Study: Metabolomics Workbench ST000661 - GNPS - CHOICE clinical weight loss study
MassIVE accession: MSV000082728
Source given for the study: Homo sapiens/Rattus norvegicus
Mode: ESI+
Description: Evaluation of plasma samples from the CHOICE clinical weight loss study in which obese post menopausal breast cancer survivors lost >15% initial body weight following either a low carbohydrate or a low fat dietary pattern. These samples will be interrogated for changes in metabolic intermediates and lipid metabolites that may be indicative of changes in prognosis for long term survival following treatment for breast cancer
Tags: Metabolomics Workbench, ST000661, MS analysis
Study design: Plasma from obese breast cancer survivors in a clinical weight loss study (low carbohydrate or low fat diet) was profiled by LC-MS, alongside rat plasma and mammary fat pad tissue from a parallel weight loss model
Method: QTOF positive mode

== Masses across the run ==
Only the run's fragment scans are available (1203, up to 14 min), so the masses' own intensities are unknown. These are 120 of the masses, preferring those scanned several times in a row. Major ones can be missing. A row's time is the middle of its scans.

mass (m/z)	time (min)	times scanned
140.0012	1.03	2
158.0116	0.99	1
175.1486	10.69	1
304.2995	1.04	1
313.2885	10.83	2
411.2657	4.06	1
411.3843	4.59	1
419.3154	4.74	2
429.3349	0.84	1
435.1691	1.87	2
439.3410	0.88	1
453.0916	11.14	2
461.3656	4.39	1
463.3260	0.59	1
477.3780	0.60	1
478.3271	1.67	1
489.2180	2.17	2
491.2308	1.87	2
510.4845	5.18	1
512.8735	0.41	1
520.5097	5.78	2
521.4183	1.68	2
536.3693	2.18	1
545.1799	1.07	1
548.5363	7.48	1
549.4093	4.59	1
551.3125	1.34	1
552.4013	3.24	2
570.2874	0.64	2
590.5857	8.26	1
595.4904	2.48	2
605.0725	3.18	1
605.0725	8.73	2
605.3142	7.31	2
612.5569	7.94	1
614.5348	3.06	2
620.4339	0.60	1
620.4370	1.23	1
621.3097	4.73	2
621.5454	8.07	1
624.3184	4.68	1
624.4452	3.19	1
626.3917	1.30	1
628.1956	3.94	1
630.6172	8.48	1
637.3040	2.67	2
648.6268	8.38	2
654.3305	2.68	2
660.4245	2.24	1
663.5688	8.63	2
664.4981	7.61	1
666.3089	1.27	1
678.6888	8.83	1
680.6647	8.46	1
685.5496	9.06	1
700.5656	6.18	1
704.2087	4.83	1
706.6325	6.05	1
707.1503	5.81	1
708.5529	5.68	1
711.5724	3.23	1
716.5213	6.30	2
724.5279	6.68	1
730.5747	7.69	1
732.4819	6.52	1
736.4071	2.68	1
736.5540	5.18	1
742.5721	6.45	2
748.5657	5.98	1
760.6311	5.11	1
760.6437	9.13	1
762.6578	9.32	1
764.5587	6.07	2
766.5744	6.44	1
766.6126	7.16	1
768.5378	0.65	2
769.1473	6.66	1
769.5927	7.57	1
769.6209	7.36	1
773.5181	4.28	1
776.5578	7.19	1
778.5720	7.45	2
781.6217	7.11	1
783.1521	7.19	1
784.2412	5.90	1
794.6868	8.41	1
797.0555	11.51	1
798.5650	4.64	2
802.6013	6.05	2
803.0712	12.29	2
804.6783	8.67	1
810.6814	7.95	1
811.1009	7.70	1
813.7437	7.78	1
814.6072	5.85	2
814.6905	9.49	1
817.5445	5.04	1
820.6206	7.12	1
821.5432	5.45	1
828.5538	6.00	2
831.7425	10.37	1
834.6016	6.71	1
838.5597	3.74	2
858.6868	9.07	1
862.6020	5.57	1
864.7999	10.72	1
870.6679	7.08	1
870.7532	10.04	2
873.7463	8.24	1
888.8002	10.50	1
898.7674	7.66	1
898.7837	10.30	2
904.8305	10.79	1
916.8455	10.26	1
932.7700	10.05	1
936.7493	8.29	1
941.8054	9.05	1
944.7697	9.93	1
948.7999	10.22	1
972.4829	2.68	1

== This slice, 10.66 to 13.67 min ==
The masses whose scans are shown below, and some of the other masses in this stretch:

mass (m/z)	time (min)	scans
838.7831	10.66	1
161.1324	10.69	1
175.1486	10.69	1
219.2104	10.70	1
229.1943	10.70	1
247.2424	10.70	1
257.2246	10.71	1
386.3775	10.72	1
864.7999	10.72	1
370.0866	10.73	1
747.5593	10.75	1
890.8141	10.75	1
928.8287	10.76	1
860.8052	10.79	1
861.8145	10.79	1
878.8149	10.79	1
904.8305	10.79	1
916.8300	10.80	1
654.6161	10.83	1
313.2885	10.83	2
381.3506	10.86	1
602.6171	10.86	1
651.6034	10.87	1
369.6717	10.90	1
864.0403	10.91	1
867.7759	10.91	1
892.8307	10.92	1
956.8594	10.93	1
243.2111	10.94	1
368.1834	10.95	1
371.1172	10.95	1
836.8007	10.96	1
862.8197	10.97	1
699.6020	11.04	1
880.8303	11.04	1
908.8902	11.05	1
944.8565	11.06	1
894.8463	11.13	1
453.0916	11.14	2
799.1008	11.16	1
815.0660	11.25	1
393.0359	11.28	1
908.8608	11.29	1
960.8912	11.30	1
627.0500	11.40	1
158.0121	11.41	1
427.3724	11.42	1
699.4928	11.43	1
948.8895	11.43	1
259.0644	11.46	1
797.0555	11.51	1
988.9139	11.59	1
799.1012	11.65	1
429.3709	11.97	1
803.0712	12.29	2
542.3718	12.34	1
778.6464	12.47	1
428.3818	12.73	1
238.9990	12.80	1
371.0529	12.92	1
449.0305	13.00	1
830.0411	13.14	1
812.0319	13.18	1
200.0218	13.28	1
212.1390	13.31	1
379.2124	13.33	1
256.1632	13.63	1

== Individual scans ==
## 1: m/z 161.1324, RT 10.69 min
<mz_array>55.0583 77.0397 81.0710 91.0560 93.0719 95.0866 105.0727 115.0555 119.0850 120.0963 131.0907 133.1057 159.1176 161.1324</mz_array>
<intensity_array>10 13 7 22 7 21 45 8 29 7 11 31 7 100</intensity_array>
The ion is C12H17+. A better scan would help confirm this.

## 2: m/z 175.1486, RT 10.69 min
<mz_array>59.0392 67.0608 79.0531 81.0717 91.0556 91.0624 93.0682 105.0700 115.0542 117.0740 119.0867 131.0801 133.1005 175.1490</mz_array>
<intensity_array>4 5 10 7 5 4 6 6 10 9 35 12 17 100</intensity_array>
The ion is C13H19+. A better scan would help confirm this.

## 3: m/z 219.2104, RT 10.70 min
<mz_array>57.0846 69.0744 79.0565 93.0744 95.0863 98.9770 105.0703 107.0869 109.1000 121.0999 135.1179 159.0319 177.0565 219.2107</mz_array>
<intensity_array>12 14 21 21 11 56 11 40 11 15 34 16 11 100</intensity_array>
Tentative composition C16H27+. The call may need more than this one scan.

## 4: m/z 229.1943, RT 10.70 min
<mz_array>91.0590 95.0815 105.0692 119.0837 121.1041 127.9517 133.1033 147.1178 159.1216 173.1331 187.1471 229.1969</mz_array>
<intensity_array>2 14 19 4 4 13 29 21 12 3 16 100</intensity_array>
The ion is C17H25+. A better scan would help confirm this.

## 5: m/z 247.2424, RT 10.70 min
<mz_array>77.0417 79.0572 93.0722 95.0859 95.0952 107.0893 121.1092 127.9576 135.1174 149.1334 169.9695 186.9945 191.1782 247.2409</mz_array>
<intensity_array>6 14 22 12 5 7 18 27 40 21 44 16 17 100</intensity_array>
Tentative composition C18H31+. A better scan would help confirm this.

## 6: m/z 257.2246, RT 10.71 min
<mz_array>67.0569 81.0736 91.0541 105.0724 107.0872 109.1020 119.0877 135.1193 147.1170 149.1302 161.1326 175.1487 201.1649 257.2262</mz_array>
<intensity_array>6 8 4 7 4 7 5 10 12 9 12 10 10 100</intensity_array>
The ion is C19H29+. A better scan would help confirm this.

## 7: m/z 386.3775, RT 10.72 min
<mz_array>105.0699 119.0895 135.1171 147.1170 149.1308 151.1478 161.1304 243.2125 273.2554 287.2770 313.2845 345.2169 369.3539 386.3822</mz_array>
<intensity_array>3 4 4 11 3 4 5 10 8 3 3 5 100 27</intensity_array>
The ion is C27H48N+. A better scan would help confirm this. Estimated probability 0.93.
Fragment ions: 147.1170: C11H15+; 151.1478: C11H19+; 243.2125: C18H27+; 369.3539: C27H45+ (NH3 lost); 386.3822: C27H48N+ (precursor)

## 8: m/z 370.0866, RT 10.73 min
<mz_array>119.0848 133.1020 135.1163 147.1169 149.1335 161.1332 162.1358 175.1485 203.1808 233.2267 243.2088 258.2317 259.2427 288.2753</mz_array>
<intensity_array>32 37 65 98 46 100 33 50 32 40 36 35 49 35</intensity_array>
Low-mass fragments fit 161.1332 C12H17+, 149.1335 C11H17+, 147.1169 C11H15+, 133.1020 C10H13+. No confident formula. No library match.

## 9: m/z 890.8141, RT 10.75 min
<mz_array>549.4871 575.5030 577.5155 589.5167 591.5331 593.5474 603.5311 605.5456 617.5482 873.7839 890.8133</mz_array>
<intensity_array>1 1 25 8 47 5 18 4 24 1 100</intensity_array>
Level 3: TG 53:2 | C56H104O6 | [M+NH4]+. Only the total of carbons and double bonds is known.
Fragment ions: 589.5167: C38H69O4+; 591.5331: C38H71O4+; 617.5482: C40H73O4+; 890.8133: C56H108NO6+ (precursor)

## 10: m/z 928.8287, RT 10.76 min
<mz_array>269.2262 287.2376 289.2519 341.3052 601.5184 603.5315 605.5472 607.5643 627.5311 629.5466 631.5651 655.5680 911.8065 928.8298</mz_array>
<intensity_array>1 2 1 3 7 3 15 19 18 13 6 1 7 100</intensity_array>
Lipid: TG 56:4 (C59H106O6, [M+NH4]+).
Fragment ions: 269.2262: C20H29+; 287.2376: C20H31O+; 289.2519: C20H33O+; 341.3052: C21H41O3+; 601.5184: C39H69O4+; 607.5643: C39H75O4+; 631.5651: C41H75O4+; 655.5680: C43H75O4+; 911.8065: C59H107O6+ (NH3 lost); 928.8298: C59H110NO6+ (precursor)

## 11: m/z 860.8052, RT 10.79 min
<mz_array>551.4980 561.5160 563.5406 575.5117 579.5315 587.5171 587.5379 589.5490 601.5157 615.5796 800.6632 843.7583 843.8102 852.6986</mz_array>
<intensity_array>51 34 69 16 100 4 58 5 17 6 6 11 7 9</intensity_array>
The ion is C55H106NO5+. A better scan would help confirm this.

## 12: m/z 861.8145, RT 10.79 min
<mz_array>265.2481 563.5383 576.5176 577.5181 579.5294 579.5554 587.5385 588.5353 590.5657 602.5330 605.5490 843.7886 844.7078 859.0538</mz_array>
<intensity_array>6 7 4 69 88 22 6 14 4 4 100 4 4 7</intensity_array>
Tentative composition C55H106NO5+. What was isolated is the M+1 isotope of that ion. Estimated probability 0.57.

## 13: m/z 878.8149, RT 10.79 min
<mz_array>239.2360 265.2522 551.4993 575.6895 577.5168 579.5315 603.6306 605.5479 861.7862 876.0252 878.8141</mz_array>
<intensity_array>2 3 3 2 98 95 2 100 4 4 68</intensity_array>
[M+NH4]+ of TG 52:1, C55H104O6 (rule-based lipid annotation).
Fragment ions: 577.5168: C37H69O4+; 605.5479: C39H73O4+; 878.8141: C55H108NO6+ (precursor)

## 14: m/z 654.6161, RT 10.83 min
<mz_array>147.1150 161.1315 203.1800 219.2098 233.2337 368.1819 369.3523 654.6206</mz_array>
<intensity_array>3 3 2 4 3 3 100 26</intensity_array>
cholesteryl ester; CE 17:1; C44H76O2; [M+NH4]+.
Fragment ions: 369.3523: C27H45+; 654.6206: C44H80NO2+ (precursor)

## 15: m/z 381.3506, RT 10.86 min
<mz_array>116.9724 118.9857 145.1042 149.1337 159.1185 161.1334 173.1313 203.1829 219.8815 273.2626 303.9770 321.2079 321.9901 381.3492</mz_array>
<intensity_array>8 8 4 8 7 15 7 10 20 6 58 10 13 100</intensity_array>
Low-mass fragments fit 161.1334 C12H17+, 149.1337 C11H17+. No confident formula. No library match.

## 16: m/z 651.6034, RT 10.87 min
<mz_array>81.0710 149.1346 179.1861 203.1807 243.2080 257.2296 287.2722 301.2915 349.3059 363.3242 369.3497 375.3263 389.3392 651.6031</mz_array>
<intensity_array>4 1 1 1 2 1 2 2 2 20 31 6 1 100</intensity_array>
Low-mass fragments fit 81.0710 C6H9+. Tentative formulas, best first: C40H79N2O4+ 0.47. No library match.

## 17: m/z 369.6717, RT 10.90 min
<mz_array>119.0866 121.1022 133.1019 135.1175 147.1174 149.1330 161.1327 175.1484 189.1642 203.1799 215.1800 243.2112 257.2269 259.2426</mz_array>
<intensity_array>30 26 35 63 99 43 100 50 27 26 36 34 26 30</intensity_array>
Low-mass fragments fit 161.1327 C12H17+, 149.1330 C11H17+, 147.1174 C11H15+, 135.1175 C10H15+, 133.1019 C10H13+, 121.1022 C9H13+, 119.0866 C9H11+. No confident formula. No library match.

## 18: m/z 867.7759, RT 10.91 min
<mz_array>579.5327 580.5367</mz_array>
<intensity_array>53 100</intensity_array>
The ion is C55H104NaO5+. Another ion of the same compound would help confirm this.

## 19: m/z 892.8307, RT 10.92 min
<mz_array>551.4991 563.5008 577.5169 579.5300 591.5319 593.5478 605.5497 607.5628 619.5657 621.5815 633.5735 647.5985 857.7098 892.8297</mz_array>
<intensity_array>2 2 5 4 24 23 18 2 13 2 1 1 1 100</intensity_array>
Level 3: TG 53:1 | C56H106O6 | [M+NH4]+.
Fragment ions: 577.5169: C37H69O4+; 593.5478: C38H73O4+; 605.5497: C39H73O4+; 619.5657: C40H75O4+; 621.5815: C40H77O4+; 647.5985: C42H79O4+; 892.8297: C56H110NO6+ (precursor)

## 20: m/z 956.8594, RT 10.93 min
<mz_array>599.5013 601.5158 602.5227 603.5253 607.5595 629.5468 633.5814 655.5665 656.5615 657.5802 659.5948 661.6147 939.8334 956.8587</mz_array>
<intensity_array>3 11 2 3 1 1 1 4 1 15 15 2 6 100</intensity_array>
[M+NH4]+ of TG 58:4, C61H110O6 (rule-based lipid annotation).
Fragment ions: 599.5013: C39H67O4+; 603.5253: C38H69NO4+•; 633.5814: C41H77O4+; 655.5665: C43H75O4+; 656.5615: C42H74NO4+; 657.5802: C43H77O4+; 659.5948: C43H79O4+; 661.6147: C43H81O4+; 939.8334: C61H111O6+ (NH3 lost); 956.8587: C61H114NO6+ (precursor)

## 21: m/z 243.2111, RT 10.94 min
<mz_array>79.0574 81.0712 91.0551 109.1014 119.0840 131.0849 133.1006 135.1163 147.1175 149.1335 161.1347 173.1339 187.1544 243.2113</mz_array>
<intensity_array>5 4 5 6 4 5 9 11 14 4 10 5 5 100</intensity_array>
Tentative composition C18H27+. A better scan would help confirm this. Estimated probability 0.77.
Fragment ions: 81.0712: C6H9+; 91.0551: C7H7+; 109.1014: C8H13+; 131.0849: C10H11+; 133.1006: C10H13+; 135.1163: C10H15+; 147.1175: C11H15+ (C7H12 lost); 149.1335: C11H17+ (C7H10 lost); 173.1339: C13H17+ (C5H10 lost); 243.2113: C18H27+ (precursor)

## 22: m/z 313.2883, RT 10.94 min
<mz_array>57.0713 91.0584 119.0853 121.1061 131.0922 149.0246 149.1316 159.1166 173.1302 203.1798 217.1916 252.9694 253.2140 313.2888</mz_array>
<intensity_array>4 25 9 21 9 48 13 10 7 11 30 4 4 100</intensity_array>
Low-mass fragments fit 159.1166 C12H15+, 119.0853 C9H11+. No confident formula. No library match.

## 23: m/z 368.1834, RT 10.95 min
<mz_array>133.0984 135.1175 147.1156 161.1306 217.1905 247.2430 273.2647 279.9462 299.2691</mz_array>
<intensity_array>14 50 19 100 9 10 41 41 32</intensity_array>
Tentative composition C22H26NO4+. A better scan would help confirm this. Some main peaks are unassigned, so the spectrum may be mixed.

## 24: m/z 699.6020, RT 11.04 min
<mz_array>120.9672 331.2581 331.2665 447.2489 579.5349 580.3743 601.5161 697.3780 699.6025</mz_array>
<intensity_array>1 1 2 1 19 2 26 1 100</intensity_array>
Reads as inorganic or metal-containing ion. Estimated probability 0.80.

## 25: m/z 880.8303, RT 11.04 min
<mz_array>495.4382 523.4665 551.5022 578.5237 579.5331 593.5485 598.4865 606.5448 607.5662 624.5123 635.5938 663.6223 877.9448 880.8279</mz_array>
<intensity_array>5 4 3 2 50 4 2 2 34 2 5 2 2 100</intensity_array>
[M+NH4]+ of TG 52:0, C55H106O6 (rule-based lipid annotation).
Fragment ions: 551.5022: C35H67O4+; 579.5331: C37H71O4+; 593.5485: C38H73O4+; 607.5662: C39H75O4+; 880.8279: C55H110NO6+ (precursor)

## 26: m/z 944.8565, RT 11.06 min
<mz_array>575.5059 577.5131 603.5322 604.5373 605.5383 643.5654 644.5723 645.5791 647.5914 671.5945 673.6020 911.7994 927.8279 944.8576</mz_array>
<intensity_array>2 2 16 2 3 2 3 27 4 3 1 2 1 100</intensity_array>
No confident formula. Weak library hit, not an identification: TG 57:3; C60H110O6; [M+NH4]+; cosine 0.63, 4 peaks.

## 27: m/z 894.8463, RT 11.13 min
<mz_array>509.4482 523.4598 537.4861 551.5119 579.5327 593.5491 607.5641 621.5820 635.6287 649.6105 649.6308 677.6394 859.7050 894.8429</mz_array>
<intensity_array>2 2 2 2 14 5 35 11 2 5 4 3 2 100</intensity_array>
triacylglycerol; TG 53:0; C56H108O6; [M+NH4]+.
Fragment ions: 537.4861: C34H65O4+; 579.5327: C37H71O4+; 593.5491: C38H73O4+; 607.5641: C39H75O4+; 621.5820: C40H77O4+; 649.6105: C42H81O4+; 894.8429: C56H112NO6+ (precursor)

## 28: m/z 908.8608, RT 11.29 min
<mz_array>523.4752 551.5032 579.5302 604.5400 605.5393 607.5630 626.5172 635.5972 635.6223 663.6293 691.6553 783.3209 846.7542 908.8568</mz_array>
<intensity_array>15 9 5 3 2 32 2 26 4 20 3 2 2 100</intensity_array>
Lipid: TG 54:0 (C57H110O6, [M+NH4]+).
Fragment ions: 523.4752: C33H63O4+; 551.5032: C35H67O4+; 635.5972: C41H79O4+; 663.6293: C43H83O4+; 908.8568: C57H114NO6+ (precursor)

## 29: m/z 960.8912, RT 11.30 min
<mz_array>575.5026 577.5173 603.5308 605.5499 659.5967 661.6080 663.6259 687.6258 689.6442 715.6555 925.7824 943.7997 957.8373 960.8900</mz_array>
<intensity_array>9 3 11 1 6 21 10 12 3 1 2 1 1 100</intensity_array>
triacylglycerol; TG 58:2; C61H114O6; [M+NH4]+.
Fragment ions: 575.5026: C37H67O4+; 577.5173: C37H69O4+; 605.5499: C39H73O4+; 659.5967: C43H79O4+; 663.6259: C43H83O4+; 687.6258: C45H83O4+; 689.6442: C45H85O4+; 960.8900: C61H118NO6+ (precursor)

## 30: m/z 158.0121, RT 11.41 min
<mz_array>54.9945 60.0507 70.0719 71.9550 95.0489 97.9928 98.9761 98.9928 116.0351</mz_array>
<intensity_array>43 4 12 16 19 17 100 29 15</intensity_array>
Reads as inorganic or metal-containing ion. A better scan would help confirm this. Estimated probability 0.67.

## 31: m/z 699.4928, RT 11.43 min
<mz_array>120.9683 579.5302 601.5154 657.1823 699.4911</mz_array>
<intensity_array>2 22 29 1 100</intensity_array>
C37H73NaO8P+; most likely C37H73O8P as [M+Na]+. No structure assigned. Estimated probability 0.99. Class: Glycerophospholipids.
Fragment ions: 120.9683: C2H2O4P+; 579.5302: C35H72NaO4+; 601.5154: C37H70NaO4+ (H3PO4 lost); 699.4911: C37H73NaO8P+ (precursor)

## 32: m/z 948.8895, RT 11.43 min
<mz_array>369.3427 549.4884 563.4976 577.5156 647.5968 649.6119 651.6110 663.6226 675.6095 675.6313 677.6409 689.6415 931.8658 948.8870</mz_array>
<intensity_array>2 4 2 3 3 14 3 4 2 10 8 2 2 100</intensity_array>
Lipid: TG 57:1 (C60H114O6, [M+NH4]+).
Fragment ions: 549.4884: C35H65O4+; 647.5968: C42H79O4+; 649.6119: C42H81O4+; 675.6313: C44H83O4+; 689.6415: C45H85O4+; 931.8658: C60H115O6+ (NH3 lost); 948.8870: C60H118NO6+ (precursor)

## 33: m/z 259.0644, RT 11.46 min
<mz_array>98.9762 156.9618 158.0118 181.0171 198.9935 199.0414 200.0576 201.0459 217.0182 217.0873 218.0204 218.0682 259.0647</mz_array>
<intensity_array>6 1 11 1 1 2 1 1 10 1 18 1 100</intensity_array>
Probably not a sample metabolite as such: iron adduct ion, FeC13H17NO+. Estimated probability 0.67.

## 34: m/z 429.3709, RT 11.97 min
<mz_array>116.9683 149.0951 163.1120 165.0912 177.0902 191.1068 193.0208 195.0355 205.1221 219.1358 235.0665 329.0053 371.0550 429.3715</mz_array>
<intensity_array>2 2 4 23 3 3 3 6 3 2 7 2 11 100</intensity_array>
C29H49O2+; most likely C29H48O2 as [M+H]+. No structure assigned. Estimated probability 0.82.
Chance of each structure for C29H48O2 [M+H]+: Cc1c(C)c2c(c(C)c1O)CCC(C)(C=CCC(C)CCCC(C)CCCC(C)C)O2 (0.25); C=C(C)C(CCC(C)CCCC(C)C)CCC1(C)CCc2c(C)c(O)c(C)c(C)c2O1 (0.03); not listed (0.72)
Fragment ions: 163.1120: C11H15O+; 165.0912: C10H13O2+; 191.1068: C12H15O2+; 205.1221: C13H17O2+; 429.3715: C29H49O2+ (precursor)

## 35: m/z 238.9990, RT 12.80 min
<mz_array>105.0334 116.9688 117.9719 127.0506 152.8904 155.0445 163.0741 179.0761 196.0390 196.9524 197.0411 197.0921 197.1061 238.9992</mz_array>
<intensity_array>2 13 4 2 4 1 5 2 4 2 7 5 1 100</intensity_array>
Neutral losses: C3H6 to 196.9524. No confident formula. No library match.

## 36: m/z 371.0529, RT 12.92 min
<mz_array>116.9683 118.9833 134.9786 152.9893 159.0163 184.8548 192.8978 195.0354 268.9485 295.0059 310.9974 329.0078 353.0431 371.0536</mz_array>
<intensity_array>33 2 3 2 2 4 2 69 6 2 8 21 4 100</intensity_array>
Reads as metal adduct ion. Estimated probability 0.78.

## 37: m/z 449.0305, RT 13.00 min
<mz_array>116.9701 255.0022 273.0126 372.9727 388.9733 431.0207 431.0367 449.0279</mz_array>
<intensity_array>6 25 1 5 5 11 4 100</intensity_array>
Reads as inorganic or metal-containing ion. A better scan would help confirm this. Estimated probability 0.70.

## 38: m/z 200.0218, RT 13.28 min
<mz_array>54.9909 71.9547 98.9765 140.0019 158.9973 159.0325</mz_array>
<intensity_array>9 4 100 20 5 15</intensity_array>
Probably not a sample metabolite as such: calcium adduct ion, CaC6H10NO4+. Estimated probability 0.80.

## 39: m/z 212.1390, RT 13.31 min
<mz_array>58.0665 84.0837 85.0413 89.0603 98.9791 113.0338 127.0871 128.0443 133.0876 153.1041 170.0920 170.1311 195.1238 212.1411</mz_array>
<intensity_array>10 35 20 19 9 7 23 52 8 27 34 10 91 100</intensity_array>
Neutral losses: C3H6 to 170.0920. Low-mass fragments fit 113.0338 C4H5N2O2+, 89.0603 C4H9O2+. Commonly read as 89.0603 (polyethylene glycol unit), though other structures fit. No confident formula. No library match.

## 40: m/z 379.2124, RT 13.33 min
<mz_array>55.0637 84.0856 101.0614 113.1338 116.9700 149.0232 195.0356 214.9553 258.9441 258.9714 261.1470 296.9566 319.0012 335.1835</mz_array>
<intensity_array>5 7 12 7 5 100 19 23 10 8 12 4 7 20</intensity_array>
Tentative composition C21H31O6+. Estimated probability 0.59.
Fragment ions: 113.1338: C8H17+; 149.0232: C8H5O3+

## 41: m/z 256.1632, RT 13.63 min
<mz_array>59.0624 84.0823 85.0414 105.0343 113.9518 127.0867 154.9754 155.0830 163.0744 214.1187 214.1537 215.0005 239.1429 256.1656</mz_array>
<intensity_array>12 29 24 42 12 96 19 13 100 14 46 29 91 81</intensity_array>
Neutral losses: C2H2O to 214.1537. No confident formula. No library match.

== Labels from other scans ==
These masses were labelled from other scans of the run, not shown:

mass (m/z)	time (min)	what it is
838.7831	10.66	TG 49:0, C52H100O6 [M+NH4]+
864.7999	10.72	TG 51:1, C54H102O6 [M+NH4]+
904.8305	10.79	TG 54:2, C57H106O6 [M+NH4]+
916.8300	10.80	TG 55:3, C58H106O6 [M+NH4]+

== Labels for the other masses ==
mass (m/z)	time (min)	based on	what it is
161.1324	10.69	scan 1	probably C12H17+
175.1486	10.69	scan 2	probably C13H19+
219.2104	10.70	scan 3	tentatively C16H27+
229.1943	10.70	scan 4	probably C17H25+
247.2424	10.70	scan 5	tentatively C18H31+
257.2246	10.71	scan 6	probably C19H29+
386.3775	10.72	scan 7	probably C27H48N+
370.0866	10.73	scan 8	unlabelled
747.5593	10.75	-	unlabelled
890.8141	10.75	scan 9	TG 53:2, C56H104O6 [M+NH4]+
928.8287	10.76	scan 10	TG 56:4, C59H106O6 [M+NH4]+
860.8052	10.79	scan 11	probably C55H106NO5+
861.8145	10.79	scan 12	perhaps an isotope peak of C55H106NO5+
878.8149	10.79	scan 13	TG 52:1, C55H104O6 [M+NH4]+
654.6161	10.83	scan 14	CE 17:1, C44H76O2 [M+NH4]+
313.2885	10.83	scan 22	unlabelled
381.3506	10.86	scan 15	unlabelled
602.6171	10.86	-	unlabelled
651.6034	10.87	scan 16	unlabelled
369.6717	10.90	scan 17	unlabelled
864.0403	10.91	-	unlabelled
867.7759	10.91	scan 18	probably C55H104NaO5+
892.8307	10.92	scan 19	TG 53:1, C56H106O6 [M+NH4]+
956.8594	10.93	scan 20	TG 58:4, C61H110O6 [M+NH4]+
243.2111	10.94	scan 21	tentatively C18H27+
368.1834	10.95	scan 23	tentatively C22H26NO4+ (the spectrum may be mixed)
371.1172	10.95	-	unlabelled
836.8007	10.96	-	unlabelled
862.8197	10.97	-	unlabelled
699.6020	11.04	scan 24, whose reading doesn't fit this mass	unlabelled
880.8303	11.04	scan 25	TG 52:0, C55H106O6 [M+NH4]+
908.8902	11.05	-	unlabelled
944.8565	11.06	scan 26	unlabelled
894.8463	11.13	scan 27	TG 53:0, C56H108O6 [M+NH4]+
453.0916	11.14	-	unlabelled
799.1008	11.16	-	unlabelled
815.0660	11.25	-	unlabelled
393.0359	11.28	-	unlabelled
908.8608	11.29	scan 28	TG 54:0, C57H110O6 [M+NH4]+
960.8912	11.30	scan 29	TG 58:2, C61H114O6 [M+NH4]+
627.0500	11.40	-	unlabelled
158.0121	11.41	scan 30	probably an inorganic or metal-containing ion
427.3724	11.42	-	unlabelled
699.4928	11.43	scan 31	probably C37H73O8P [M+Na]+
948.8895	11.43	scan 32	TG 57:1, C60H114O6 [M+NH4]+
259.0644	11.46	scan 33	probably an iron adduct ion
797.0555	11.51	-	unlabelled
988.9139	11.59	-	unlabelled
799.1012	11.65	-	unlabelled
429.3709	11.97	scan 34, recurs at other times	probably C29H48O2 [M+H]+ (perhaps background, or a peak's tail)
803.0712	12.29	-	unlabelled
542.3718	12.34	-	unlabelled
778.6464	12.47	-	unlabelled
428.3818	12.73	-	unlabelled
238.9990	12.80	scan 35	unlabelled
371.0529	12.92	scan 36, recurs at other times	probably a metal adduct ion (perhaps background, or a peak's tail)
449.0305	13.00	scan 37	probably an inorganic or metal-containing ion
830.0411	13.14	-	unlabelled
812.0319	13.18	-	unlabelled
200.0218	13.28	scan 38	probably a calcium adduct ion
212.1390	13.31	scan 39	unlabelled
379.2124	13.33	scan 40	tentatively C21H31O6+
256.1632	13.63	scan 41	unlabelled